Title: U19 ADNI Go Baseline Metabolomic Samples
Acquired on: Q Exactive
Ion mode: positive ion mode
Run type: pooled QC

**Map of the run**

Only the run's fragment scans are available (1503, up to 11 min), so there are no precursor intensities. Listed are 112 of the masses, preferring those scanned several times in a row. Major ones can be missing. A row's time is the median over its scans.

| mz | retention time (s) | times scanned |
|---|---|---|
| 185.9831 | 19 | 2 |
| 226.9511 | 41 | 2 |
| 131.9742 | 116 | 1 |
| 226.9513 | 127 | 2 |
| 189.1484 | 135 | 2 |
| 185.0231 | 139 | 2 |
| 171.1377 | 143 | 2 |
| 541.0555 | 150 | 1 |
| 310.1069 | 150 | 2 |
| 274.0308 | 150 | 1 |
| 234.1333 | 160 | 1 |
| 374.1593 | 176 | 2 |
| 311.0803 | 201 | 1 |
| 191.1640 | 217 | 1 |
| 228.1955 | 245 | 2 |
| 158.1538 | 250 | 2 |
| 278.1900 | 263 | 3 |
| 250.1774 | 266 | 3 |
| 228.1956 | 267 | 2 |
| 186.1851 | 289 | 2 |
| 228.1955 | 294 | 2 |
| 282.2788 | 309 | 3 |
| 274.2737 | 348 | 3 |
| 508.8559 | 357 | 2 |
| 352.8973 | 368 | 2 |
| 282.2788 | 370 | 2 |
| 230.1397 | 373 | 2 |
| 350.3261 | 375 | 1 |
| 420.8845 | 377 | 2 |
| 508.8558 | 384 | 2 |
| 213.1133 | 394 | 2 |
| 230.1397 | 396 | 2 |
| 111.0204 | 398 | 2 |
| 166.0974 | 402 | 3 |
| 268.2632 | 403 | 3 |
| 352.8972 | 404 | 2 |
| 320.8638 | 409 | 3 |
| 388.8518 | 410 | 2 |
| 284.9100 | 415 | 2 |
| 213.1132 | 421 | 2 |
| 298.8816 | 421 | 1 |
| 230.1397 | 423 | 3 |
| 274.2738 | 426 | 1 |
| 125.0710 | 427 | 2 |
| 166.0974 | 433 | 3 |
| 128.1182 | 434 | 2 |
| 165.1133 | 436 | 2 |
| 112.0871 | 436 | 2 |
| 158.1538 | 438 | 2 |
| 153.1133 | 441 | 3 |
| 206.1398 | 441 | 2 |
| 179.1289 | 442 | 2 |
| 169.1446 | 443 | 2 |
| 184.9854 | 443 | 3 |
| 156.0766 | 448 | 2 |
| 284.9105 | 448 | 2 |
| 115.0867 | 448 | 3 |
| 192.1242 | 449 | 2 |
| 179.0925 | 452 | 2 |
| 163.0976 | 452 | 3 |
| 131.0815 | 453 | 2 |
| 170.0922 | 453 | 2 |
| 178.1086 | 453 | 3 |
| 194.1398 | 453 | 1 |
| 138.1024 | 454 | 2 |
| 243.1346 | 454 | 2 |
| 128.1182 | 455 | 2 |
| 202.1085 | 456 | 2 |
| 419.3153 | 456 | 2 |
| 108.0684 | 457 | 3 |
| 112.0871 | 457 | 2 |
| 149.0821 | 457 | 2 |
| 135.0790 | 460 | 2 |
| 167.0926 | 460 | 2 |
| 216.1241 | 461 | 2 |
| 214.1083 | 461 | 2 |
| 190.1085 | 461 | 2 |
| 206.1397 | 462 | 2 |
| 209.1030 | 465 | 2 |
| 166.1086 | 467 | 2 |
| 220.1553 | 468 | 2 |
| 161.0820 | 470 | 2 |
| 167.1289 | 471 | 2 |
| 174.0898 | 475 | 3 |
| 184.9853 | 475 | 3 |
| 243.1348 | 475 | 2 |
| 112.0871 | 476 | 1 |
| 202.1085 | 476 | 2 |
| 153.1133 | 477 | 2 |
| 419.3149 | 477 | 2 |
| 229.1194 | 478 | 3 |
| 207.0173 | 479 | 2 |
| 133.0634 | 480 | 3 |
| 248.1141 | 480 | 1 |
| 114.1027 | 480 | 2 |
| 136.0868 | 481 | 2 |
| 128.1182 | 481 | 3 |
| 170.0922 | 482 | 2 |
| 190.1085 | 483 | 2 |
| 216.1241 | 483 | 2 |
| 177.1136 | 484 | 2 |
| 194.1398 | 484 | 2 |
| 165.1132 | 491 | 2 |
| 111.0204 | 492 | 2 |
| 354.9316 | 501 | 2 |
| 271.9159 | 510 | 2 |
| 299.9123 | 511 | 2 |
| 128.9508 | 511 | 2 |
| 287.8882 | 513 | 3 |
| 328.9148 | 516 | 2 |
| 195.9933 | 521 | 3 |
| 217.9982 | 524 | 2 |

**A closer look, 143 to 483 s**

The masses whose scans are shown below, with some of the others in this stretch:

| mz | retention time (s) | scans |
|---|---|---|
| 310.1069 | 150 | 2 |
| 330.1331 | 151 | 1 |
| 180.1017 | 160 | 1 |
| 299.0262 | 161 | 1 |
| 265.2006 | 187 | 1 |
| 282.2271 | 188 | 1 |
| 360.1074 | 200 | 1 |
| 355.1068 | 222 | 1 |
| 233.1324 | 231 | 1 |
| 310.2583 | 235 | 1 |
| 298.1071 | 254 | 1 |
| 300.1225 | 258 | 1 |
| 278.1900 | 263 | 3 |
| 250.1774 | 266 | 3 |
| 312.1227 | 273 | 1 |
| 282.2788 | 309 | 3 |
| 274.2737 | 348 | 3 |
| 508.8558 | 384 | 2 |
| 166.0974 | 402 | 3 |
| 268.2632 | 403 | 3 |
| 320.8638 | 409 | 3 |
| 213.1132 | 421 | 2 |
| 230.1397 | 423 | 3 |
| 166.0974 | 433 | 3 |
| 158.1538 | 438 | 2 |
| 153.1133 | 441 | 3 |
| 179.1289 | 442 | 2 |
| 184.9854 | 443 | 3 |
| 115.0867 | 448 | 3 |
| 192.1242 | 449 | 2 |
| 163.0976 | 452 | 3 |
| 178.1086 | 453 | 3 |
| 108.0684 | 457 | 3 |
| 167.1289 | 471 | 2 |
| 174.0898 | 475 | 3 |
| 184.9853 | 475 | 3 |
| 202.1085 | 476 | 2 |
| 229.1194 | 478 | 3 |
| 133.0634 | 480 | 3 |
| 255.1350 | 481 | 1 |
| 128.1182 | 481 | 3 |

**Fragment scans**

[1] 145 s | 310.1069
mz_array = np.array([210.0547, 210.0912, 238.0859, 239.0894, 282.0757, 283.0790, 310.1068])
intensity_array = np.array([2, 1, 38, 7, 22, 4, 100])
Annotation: Best ion formula, uncertain: C18H16NO4+. Confidence 0.58.

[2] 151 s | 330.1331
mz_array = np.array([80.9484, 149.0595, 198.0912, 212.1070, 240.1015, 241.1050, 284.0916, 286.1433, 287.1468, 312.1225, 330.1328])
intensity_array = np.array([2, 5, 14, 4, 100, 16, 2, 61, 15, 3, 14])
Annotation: Ion C18H20NO5+, likely [M+H]+ of C18H19NO5; structure open. Confidence 0.74.

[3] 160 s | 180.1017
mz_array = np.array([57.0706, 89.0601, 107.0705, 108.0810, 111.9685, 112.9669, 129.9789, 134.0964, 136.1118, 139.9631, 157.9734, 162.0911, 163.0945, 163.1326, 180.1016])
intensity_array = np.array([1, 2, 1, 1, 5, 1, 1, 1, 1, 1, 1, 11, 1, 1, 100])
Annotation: Ion C10H14NO2+, likely [M+H]+ of C10H13NO2; structure open. Confidence 0.94.

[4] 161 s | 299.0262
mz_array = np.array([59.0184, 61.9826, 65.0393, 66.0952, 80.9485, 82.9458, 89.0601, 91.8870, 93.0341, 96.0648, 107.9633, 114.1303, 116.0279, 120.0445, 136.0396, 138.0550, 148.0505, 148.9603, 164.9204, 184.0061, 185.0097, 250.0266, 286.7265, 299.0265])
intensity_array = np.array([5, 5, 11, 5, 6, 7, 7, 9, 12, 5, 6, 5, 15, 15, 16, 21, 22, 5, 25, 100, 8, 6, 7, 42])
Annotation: Ion C10H11N4O3S2+, likely [M+H]+ of C10H10N4O3S2; structure open. Confidence 0.95. Likely class: Benzene and substituted derivatives.
Chance of each structure for C10H10N4O3S2 [M+H]+: Cc1nnc(NS(=O)(=O)c2ccc(NC=O)cc2)s1 (in silico) (22%) | something else (78%)

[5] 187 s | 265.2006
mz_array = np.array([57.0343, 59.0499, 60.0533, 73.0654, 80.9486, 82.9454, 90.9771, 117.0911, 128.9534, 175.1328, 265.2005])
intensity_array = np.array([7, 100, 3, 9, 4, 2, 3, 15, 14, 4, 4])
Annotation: Ion C13H29O5+, likely [M+H]+ of C13H28O5; structure open. Confidence 0.98. Likely class: Organooxygen compounds.
Chance of each structure for C13H28O5 [M+H]+: COCC(C)OCC(C)OCC(C)OCC(C)O (9%) | 2-[2-[2-(2-methoxypropoxy)propoxy]propoxy]propan-1-ol, COC(C)COC(C)COC(C)COC(C)CO (8%) | something else (83%)

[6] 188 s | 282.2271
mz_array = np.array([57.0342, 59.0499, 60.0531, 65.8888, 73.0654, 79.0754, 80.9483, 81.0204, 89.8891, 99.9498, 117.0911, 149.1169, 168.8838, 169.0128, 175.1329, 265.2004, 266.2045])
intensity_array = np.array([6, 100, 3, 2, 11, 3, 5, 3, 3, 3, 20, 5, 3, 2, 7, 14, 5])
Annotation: Comes out with scan 5, and together they fit one molecule, C13H28O5, as [M+H]+ there and [M+NH4]+ here. That would make the ion C13H32NO5+.
Chance of each structure for C13H28O5 [M+NH4]+: 3-[3-[3-(3-methoxypropoxy)propoxy]propoxy]propan-1-ol, COCCCOCCCOCCCOCCCO (10%) | COCC(C)OCC(C)OCC(C)OCC(C)O (6%) | something else (84%)

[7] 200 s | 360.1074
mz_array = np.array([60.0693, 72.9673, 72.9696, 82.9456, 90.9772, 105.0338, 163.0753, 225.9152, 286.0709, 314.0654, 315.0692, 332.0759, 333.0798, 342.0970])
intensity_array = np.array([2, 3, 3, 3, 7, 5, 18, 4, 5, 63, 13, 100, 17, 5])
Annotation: Ion C18H18NO7+, likely [M+H]+ of C18H17NO7; structure open. Confidence 0.77.

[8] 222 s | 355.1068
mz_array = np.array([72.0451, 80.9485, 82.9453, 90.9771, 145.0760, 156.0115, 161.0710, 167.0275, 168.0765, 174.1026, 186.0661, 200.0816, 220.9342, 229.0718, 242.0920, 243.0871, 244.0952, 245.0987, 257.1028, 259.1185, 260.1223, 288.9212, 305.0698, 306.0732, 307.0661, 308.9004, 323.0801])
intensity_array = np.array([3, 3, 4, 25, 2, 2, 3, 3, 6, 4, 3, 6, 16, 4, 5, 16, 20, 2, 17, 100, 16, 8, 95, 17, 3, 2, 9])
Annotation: Ion C14H19N4O5S+, likely [M+H]+ of C14H18N4O5S; structure open. Confidence 0.95.

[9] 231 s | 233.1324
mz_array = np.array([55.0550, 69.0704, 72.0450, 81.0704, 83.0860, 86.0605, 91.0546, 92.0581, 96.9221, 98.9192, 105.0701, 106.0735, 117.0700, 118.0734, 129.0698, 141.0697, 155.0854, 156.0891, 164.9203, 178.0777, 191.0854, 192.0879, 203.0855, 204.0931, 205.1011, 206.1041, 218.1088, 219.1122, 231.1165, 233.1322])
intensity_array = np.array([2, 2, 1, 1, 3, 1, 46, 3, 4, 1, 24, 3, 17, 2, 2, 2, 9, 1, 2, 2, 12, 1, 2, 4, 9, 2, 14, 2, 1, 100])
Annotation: Composition C18H17+; not identified further. Confidence 1.00.

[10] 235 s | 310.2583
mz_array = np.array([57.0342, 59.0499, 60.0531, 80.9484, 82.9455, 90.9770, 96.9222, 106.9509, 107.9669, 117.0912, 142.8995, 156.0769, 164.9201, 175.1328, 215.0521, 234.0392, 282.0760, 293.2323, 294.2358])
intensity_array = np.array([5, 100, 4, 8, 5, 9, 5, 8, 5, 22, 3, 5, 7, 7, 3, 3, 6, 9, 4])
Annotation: Ion C15H36NO5+, likely [M+NH4]+ of C15H32O5; structure open. Confidence 0.98. Likely class: Organooxygen compounds.
Chance of each structure for C15H32O5 [M+NH4]+: CC(O)COC(C)COC(C)COC(C)COC(C)C (19%) | CCCOCC(C)OCC(C)OCC(C)OCC(C)O (5%) | 2-[2-[2-(2-propoxypropoxy)propoxy]propoxy]propan-1-ol, CCCOC(C)COC(C)COC(C)COC(C)CO (in silico) (4%) | CC(C)OC(C)COC(C)COC(C)COC(C)CO (3%) | something else (69%)

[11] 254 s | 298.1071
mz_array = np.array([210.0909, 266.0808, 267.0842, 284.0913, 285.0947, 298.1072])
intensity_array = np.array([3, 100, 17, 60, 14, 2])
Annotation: Ion C17H16NO4+, likely [M+H]+ of C17H15NO4; structure open. Confidence 0.91.

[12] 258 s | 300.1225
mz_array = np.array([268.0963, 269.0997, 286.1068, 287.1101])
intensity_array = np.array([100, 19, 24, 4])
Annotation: Ion C17H18NO4+, likely [M+H]+ of C17H17NO4; structure open. Confidence 0.99. Likely class: Coumarins and derivatives.
Chance of each structure for C17H17NO4 [M+H]+: COC(=O)c1cc2cc3c4c(c2oc1=O)CCCN4CCC3 (in silico) (20%) | something else (80%)

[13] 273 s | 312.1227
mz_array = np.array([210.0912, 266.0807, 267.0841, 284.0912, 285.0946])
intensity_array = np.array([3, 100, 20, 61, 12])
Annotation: Ion C18H18NO4+, likely [M+H]+ of C18H17NO4; structure open. Confidence 0.97.

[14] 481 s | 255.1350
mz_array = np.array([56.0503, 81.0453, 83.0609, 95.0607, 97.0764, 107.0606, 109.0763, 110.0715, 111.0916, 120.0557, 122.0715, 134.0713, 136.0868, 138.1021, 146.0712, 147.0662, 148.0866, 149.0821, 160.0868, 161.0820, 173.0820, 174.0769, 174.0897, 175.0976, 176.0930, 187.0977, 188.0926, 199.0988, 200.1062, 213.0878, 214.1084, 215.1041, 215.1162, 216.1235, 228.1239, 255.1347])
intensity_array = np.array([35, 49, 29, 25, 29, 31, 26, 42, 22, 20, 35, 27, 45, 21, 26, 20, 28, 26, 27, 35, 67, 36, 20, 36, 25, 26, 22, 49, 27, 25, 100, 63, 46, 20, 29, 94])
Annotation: Composition C13H15N6+; not identified further. Another ion of the same compound would help confirm this. Confidence 0.93.

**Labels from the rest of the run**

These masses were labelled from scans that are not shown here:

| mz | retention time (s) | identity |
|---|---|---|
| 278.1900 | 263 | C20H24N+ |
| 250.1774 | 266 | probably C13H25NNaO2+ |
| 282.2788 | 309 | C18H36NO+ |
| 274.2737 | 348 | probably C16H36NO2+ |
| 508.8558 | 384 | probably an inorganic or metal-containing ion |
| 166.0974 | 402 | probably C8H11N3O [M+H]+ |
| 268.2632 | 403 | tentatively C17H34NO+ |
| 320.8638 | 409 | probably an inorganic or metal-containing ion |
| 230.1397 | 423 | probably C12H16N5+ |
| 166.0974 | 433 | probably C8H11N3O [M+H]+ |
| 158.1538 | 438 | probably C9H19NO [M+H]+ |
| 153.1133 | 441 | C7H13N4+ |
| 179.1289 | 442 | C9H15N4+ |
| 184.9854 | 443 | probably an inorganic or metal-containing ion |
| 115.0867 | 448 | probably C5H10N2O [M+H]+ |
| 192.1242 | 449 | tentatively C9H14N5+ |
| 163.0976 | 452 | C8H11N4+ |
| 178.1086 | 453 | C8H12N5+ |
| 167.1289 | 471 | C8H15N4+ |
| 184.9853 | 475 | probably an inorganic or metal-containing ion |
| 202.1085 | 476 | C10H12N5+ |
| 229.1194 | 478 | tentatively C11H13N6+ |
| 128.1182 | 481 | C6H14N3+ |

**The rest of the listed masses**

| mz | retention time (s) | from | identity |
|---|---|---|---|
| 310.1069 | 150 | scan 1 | tentatively C18H16NO4+ |
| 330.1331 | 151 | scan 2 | probably C18H19NO5 [M+H]+ |
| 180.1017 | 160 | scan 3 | probably C10H13NO2 [M+H]+ |
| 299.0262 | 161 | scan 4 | probably C10H10N4O3S2 [M+H]+ |
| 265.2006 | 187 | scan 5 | probably C13H28O5 [M+H]+ |
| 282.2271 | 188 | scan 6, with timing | probably [M+NH4]+ of the molecule that gives 265.2006 (C13H28O5) |
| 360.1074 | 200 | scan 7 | probably C18H17NO7 [M+H]+ |
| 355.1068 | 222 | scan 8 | probably C14H18N4O5S [M+H]+ |
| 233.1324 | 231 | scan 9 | C18H17+ |
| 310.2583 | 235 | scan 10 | probably C15H32O5 [M+NH4]+ |
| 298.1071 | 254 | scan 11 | probably C17H15NO4 [M+H]+ |
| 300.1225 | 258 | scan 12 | probably C17H17NO4 [M+H]+ |
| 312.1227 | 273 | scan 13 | probably C18H17NO4 [M+H]+ |
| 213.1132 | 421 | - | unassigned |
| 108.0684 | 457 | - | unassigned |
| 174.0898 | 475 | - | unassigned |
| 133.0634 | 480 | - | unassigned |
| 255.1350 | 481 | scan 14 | probably C13H15N6+ |

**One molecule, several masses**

- At 187 s, 2 masses probably come from one molecule, C13H28O5: 265.2006 [M+H]+ and 282.2271 [M+NH4]+.